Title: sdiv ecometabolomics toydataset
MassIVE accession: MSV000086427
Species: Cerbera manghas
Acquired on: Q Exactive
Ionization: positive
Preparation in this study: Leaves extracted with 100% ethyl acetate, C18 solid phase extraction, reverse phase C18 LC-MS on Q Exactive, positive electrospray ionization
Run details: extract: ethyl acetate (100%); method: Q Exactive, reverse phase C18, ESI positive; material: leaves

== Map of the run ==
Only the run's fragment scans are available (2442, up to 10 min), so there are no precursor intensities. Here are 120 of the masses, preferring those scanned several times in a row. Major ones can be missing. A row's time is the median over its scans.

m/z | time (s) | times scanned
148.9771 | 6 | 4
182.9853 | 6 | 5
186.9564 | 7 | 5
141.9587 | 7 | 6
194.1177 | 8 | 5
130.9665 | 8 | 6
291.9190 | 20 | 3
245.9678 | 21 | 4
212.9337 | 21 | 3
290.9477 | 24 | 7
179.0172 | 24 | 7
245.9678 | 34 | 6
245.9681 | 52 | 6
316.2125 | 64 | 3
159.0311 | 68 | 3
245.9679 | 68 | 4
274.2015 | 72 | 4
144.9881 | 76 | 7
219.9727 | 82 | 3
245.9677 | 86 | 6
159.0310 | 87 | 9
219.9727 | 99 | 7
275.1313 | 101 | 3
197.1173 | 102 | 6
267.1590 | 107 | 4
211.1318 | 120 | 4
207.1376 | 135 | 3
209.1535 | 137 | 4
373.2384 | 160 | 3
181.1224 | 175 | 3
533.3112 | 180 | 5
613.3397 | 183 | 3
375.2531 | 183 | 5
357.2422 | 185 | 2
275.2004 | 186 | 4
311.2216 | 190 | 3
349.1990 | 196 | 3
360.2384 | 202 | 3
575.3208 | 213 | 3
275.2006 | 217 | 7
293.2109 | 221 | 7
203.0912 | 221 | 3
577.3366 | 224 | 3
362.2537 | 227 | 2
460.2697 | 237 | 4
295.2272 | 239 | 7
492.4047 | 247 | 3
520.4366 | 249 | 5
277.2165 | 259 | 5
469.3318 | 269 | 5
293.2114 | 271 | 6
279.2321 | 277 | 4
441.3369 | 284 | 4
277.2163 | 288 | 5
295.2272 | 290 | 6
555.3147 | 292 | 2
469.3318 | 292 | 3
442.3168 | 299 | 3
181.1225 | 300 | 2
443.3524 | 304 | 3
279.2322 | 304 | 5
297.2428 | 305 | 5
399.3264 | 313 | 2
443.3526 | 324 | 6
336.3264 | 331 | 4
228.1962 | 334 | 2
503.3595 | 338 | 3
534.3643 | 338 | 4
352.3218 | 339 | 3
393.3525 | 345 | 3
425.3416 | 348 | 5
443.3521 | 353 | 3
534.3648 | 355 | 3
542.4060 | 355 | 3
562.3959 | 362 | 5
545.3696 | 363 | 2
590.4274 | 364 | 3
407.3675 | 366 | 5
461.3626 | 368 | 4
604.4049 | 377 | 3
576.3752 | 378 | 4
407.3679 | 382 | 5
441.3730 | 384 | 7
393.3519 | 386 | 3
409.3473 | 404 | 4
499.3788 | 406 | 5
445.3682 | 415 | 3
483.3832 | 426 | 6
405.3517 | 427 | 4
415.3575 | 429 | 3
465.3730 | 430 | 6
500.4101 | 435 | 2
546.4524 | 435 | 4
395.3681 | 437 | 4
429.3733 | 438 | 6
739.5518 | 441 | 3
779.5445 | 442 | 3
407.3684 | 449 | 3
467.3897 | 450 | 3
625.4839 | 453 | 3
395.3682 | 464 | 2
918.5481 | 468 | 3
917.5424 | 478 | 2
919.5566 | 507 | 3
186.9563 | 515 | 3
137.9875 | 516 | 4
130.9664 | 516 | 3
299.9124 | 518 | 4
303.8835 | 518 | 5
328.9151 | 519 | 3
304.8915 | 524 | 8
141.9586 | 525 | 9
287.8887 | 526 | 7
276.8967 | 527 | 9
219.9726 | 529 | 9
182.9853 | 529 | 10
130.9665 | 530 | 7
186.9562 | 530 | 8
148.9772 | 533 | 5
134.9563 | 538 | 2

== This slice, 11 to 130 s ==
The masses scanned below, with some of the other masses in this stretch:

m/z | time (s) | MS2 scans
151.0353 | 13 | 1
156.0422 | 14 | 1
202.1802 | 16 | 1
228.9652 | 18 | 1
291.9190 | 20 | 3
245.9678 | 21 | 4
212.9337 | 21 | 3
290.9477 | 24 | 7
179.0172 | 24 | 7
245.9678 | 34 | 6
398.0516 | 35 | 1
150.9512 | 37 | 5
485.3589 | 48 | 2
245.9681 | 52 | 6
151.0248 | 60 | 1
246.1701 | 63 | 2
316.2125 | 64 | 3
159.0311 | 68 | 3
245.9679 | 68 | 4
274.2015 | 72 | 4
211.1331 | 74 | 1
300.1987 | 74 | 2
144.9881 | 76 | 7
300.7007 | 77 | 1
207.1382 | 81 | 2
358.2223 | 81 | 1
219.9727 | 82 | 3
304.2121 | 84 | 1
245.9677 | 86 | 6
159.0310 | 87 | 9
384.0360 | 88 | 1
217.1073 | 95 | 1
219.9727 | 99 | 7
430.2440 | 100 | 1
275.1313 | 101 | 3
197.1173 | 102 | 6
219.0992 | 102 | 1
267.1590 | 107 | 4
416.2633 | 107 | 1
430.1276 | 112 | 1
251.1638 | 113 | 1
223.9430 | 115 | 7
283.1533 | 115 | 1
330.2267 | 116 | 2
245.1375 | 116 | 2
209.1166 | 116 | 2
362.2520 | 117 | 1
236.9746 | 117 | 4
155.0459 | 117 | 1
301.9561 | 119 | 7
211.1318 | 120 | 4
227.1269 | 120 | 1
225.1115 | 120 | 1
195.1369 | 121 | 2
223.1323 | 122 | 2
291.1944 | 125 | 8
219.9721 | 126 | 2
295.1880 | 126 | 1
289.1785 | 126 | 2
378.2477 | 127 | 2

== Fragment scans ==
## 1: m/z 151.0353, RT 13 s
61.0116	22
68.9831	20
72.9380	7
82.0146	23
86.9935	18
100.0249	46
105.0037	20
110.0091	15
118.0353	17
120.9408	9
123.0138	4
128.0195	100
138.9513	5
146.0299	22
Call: Probably not a sample metabolite as such: magnesium adduct ion, MgC5H7N2O2+. Estimated probability 0.79.

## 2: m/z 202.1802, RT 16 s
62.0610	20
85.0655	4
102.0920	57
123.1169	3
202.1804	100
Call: Likely 4-Hydroxy-1-(2-hydroxyethyl)-2,2,6,6-tetramethylpiperidine, CC1(C)CC(O)CC(C)(C)N1CCO (C11H23NO2, [M+H]+). Estimated probability 0.78. Likely class: Piperidines.
Possible structures for C11H23NO2 [M+H]+ (probability): 4-Hydroxy-1-(2-hydroxyethyl)-2,2,6,6-tetramethylpiperidine, CC1(C)CC(O)CC(C)(C)N1CCO 0.78 | 1-(2-hydroxyethyl)-2,2,5,6-tetramethylpiperidin-4-ol, CC1C(O)CC(C)(C)N(CCO)C1C 0.04 | 1-(2-hydroxyethyl)-2,2,5,5-tetramethylpiperidin-4-ol, CC1(C)CN(CCO)C(C)(C)CC1O 0.04 | none of these 0.14
Assigned peaks: 202.1804 C11H24NO2+ (precursor) | 123.1169 C9H15+ | 102.0920 C5H12NO+ | 85.0655 C5H9O+ | 62.0610 C2H8NO+

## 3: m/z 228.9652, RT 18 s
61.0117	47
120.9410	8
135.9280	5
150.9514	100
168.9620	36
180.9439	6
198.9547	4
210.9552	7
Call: Likely inorganic or metal-containing ion. Estimated probability 0.80.

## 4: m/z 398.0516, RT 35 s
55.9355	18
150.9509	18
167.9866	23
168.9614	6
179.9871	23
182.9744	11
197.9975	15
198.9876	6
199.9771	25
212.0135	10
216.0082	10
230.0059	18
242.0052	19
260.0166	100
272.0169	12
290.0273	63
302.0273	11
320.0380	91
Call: Candidate ion formulas, none certain: C17H14F2NO6S+, score 0.12.

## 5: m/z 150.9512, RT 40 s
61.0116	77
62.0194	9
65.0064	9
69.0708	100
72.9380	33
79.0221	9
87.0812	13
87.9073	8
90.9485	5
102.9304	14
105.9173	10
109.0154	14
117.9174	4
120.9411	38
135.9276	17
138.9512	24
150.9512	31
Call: Probably not a sample metabolite as such: iron adduct ion, FeC2H7O2S+. Estimated probability 0.94.

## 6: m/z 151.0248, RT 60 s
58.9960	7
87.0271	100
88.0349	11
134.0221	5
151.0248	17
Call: Ion formula probably C5H11OS2+. Estimated probability 0.57.
Assigned peaks: 151.0248 C5H11OS2+ (precursor) | 87.0271 C4H7S+ loss of CH4OS | 58.9960 C2H3S+ loss of C3H8OS

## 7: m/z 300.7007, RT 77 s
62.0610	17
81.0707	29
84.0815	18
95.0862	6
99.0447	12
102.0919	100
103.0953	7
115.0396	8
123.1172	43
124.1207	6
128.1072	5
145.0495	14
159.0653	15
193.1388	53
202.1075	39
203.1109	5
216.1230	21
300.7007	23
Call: By mass alone: 99.0447 C5H7O2+, 95.0862 C7H11+, 84.0815 C5H10N+, 81.0707 C6H9+, 62.0610 C2H8NO+. Commonly read as 84.0815 (lysine or pipecolate immonium), though other structures fit.

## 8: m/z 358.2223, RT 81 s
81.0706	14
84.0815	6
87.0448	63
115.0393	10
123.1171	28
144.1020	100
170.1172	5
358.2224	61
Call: Likely formula C18H31NO6 ([M+H]+, ion C18H32NO6+). Estimated probability 0.71.
Assigned peaks: 358.2224 C18H32NO6+ (precursor) | 170.1172 C9H16NO2+ | 144.1020 C7H14NO2+ | 123.1171 C9H15+ | 115.0393 C5H7O3+ | 87.0448 C4H7O2+ | 84.0815 C5H10N+ | 81.0706 C6H9+

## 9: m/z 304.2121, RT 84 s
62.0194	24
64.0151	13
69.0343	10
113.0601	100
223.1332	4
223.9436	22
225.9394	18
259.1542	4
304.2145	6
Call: By mass alone: 69.0343 C4H5O+. Candidate ion formulas, none certain: C15H30NO5+, score 0.29.

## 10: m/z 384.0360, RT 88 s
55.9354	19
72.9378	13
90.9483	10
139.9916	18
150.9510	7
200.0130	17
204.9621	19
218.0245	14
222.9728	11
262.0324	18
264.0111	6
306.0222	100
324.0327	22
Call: Probably not a sample metabolite as such: iron adduct ion, FeC18H18NO3S+. Estimated probability 0.69.

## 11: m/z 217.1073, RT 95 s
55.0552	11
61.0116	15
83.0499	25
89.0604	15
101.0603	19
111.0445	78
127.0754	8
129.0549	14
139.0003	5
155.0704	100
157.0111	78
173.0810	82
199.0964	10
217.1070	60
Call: [M+H]+ of C10H16O5; best candidate, uncertain: Lactone G (AA-DEG), O=C1CCCCC(=O)OCCOCCO1. Estimated probability 0.61.
Possible structures for C10H16O5 [M+H]+ (probability): Lactone G (AA-DEG), O=C1CCCCC(=O)OCCOCCO1 0.61 | 9,10-dimethyl-1,4,7-trioxacycloundecane-8,11-dione, CC1C(=O)OCCOCCOC(=O)C1C 0.03 | none of these 0.36
Assigned peaks: 217.1070 C10H17O5+ (precursor) | 199.0964 C10H15O4+ loss of H2O | 173.0810 C8H13O4+ loss of C2H4O | 155.0704 C8H11O3+ loss of C2H6O2 | 129.0549 C6H9O3+ loss of C4H8O2 | 127.0754 C7H11O2+ loss of C3H6O3 | 111.0445 C6H7O2+ | 101.0603 C5H9O2+ | 89.0604 C4H9O2+ | 83.0499 C5H7O+ | 55.0552 C4H7+

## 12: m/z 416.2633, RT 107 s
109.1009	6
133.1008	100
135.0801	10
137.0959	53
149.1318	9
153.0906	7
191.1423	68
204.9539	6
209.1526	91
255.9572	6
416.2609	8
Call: By mass alone: 109.1009 C8H13+.

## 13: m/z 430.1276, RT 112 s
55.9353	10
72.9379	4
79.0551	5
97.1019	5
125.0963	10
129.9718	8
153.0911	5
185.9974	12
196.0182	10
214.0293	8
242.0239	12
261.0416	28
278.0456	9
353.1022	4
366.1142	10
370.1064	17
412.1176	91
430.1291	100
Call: Losses from the precursor: H2O to 412.1176, C2H4O2 to 370.1064, CH2O2 + H2O to 366.1142. Candidate ion formulas, none certain: C17H24N3O8S+, score 0.64. Top candidate: [M+H]+ of C17H23N3O8S. Under C17H24N3O8S+: peaks explained: 412.1176 C17H22N3O7S+, 370.1064 C15H20N3O6S+, 366.1142 C16H20N3O5S+, 353.1022 C12H21N2O8S+, 242.0239 C8H8N3O4S+, 196.0182 C7H6N3O2S+, 185.9974 C5H4N3O3S+, 153.0911 C9H13O2+, 125.0963 C8H13O+, 97.1019 C7H13+, 79.0551 C6H7+.

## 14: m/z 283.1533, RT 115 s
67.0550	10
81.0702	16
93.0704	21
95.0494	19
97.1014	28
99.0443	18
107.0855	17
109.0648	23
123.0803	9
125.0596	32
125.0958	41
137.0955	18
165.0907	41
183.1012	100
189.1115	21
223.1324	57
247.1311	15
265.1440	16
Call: Ion formula probably C15H23O5+. A better scan would help confirm this. Estimated probability 0.60.
Possible structures for C15H22O5 [M+H]+ (probability): artemisinin, CC1CCC2C(C)C(=O)OC3OC4(C)CCC1C32OO4 0.11 | CC1CCC2C(C)C(=O)OC3OC(C)C4CC1C32OO4 0.04 | none of these 0.85
Assigned peaks: 265.1440 C15H21O4+ loss of H2O | 223.1324 C13H19O3+ loss of C2H4O2 | 189.1115 C9H17O4+ loss of C6H6O | 183.1012 C10H15O3+ | 165.0907 C10H13O2+ | 137.0955 C9H13O+ | 125.0958 C8H13O+ | 125.0596 C7H9O2+ | 123.0803 C8H11O+ | 109.0648 C7H9O+ | 107.0855 C8H11+ | 99.0443 C5H7O2+ | 97.1014 C7H13+ | 95.0494 C6H7O+ | 93.0704 C7H9+ | 81.0702 C6H9+ | 67.0550 C5H7+

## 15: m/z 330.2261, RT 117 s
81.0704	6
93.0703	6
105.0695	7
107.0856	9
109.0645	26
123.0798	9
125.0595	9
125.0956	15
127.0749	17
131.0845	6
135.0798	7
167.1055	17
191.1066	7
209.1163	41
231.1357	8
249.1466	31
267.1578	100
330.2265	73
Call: The ion is C17H32NO5+. A better scan would help confirm this.

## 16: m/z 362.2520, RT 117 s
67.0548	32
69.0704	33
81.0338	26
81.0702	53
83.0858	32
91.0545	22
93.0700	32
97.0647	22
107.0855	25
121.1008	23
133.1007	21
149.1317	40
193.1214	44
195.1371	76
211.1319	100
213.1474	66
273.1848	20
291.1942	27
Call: Likely formula C18H32O6 ([M+NH4]+, ion C18H36NO6+). A better scan would help confirm this. Estimated probability 0.76.
Possible structures for C18H32O6 [M+NH4]+ (probability): delta14-10-PhytoF, CCC(O)C=CC1OC(C(O)CCCCCCCC(=O)O)CC1O 0.09 | delta14-9-PhytoF, CCC(O)C=CC(O)C1CC(O)C(CCCCCCCC(=O)O)O1 0.04 | FA 18:2+4O, CCC(O)C1CC(O)C(C=CC(O)CCCCCCCC(=O)O)O1 0.04 | delta10-13-PhytoF, CCC1OC(C(O)C=CC(O)CCCCCCCC(=O)O)CC1O 0.03 | none of these 0.80
Assigned peaks: 273.1848 C18H25O2+ | 107.0855 C8H11+ | 97.0647 C6H9O+ | 93.0700 C7H9+ | 91.0545 C7H7+ | 83.0858 C6H11+ | 81.0702 C6H9+ | 81.0338 C5H5O+ | 69.0704 C5H9+ | 67.0548 C5H7+

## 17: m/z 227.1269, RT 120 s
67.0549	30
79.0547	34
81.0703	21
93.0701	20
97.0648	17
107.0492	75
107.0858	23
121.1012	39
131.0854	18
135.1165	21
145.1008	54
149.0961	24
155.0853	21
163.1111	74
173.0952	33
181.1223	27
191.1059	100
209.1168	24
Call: The ion is C12H19O4+. Estimated probability 1.00.
Assigned peaks: 209.1168 C12H17O3+ loss of H2O | 181.1223 C11H17O2+ loss of CH2O2 | 155.0853 C12H11+ | 149.0961 C10H13O+ loss of C2H6O3 | 145.1008 C11H13+ | 131.0854 C10H11+ | 107.0858 C8H11+ | 107.0492 C7H7O+ | 97.0648 C6H9O+ | 93.0701 C7H9+ | 81.0703 C6H9+ | 79.0547 C6H7+ | 67.0549 C5H7+

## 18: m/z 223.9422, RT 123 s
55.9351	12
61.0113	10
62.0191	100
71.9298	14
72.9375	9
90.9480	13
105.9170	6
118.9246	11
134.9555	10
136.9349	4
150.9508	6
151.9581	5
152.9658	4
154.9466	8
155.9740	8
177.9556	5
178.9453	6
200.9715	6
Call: Likely inorganic or metal-containing ion. Estimated probability 0.80.

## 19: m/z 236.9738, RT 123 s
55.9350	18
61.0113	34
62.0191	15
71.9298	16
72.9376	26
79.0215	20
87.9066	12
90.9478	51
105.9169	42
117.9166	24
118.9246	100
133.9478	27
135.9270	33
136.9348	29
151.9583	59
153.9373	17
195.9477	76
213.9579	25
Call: Likely inorganic or metal-containing ion. Estimated probability 0.80.

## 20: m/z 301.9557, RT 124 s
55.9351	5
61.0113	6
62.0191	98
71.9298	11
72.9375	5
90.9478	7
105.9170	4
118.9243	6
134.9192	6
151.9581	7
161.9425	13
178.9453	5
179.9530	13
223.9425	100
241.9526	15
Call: Likely inorganic or metal-containing ion. Estimated probability 0.80.

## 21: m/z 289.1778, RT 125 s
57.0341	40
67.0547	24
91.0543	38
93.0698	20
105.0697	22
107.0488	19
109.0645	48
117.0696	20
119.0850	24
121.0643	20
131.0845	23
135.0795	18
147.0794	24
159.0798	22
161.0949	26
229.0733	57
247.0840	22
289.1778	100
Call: By mass alone: 117.0696 C9H9+, 105.0697 C8H9+, 93.0698 C7H9+, 91.0543 C7H7+, 67.0547 C5H7+, 57.0341 C3H5O+. Commonly read as 91.0543 (benzyl or tropylium), though other structures fit.

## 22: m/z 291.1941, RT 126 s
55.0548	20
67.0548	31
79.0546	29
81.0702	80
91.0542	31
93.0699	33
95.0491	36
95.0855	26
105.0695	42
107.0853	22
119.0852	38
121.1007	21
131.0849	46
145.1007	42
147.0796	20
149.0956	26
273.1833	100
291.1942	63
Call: The ion is C18H27O3+. Estimated probability 1.00.
Assigned peaks: 291.1942 C18H27O3+ (precursor) | 149.0956 C10H13O+ | 145.1007 C11H13+ | 119.0852 C9H11+ | 107.0853 C8H11+ | 105.0695 C8H9+ | 95.0855 C7H11+ | 95.0491 C6H7O+ | 93.0699 C7H9+ | 91.0542 C7H7+ | 81.0702 C6H9+ | 79.0546 C6H7+ | 67.0548 C5H7+ | 55.0548 C4H7+

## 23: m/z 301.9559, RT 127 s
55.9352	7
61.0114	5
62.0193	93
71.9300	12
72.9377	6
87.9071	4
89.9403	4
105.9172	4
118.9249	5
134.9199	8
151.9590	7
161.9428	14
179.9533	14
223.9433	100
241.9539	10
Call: Likely inorganic or metal-containing ion. Estimated probability 0.80.

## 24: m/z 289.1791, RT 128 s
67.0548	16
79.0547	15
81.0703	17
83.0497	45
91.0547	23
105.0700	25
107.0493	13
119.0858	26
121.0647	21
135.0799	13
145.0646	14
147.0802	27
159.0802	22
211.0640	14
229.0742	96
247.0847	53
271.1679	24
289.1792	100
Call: The ion is C18H25O3+. A better scan would help confirm this. Estimated probability 0.96.
Assigned peaks: 289.1792 C18H25O3+ (precursor) | 159.0802 C11H11O+ | 147.0802 C10H11O+ | 145.0646 C10H9O+ | 135.0799 C9H11O+ | 121.0647 C8H9O+ | 119.0858 C9H11+ | 107.0493 C7H7O+ | 105.0700 C8H9+ | 91.0547 C7H7+ | 83.0497 C5H7O+ | 81.0703 C6H9+ | 79.0547 C6H7+ | 67.0548 C5H7+

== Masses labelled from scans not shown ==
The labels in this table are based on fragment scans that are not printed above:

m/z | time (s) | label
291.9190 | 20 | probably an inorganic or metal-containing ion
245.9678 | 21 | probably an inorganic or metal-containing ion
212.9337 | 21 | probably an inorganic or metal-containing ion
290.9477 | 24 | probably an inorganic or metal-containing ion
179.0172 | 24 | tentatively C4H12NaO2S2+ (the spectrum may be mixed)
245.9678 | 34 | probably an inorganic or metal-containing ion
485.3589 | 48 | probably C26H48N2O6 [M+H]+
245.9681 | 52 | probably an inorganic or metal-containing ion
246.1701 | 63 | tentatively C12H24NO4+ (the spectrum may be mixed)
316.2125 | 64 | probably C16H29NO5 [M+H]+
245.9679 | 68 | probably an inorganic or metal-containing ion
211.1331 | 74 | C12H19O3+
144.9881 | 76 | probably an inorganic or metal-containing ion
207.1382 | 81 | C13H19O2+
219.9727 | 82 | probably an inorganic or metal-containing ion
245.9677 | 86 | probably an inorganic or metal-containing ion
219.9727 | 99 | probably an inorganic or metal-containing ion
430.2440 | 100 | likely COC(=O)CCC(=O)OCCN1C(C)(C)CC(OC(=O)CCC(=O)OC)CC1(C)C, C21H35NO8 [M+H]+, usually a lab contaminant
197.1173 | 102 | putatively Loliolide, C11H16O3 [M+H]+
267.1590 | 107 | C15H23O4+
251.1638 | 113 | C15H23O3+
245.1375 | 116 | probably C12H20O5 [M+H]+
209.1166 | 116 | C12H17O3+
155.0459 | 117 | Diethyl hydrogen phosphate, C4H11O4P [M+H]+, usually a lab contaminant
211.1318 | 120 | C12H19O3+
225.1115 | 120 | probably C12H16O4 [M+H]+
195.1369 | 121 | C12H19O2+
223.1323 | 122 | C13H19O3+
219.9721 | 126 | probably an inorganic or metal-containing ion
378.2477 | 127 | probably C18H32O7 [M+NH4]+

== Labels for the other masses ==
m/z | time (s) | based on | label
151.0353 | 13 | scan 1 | probably a magnesium adduct ion
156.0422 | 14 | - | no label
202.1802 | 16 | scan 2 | likely 4-Hydroxy-1-(2-hydroxyethyl)-2,2,6,6-tetramethylpiperidine, C11H23NO2 [M+H]+, usually a lab contaminant
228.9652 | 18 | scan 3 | probably an inorganic or metal-containing ion
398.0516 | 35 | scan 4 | no label
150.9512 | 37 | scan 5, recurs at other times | probably an iron adduct ion (perhaps background, or a peak's tail)
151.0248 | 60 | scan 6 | tentatively C5H11OS2+
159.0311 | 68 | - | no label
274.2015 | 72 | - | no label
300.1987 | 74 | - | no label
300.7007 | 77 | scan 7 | no label
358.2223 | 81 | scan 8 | probably C18H31NO6 [M+H]+
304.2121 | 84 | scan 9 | no label
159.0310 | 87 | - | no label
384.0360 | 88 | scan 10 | probably an iron adduct ion
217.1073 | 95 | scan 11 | tentatively Lactone G (AA-DEG), C10H16O5 [M+H]+, usually a lab contaminant
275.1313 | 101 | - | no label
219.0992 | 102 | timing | probably [M+Na]+ of the molecule that gives 197.1173 (putatively Loliolide)
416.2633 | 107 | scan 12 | no label
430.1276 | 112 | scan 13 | no label
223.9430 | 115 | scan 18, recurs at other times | probably an inorganic or metal-containing ion (perhaps background, or a peak's tail)
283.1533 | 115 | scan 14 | tentatively C15H23O5+
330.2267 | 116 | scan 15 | probably C17H32NO5+
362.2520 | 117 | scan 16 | probably C18H32O6 [M+NH4]+
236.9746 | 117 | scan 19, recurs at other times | probably an inorganic or metal-containing ion (perhaps background, or a peak's tail)
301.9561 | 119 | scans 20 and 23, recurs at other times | probably an inorganic or metal-containing ion (perhaps background, or a peak's tail)
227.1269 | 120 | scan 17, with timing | probably [M+H-H2O]+ of the molecule that gives 245.1375 (C12H20O5)
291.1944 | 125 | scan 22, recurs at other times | C18H27O3+ (perhaps background, or a peak's tail)
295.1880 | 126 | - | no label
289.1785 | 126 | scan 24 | probably C18H25O3+

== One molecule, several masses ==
- At 102 s, 2 masses probably come from one molecule, putatively Loliolide (C11H16O3): 197.1173 [M+H]+ and 219.0992 [M+Na]+.
- At 116 s, 2 masses probably come from one molecule, C12H20O5: 245.1375 [M+H]+ and 227.1269 [M+H-H2O]+.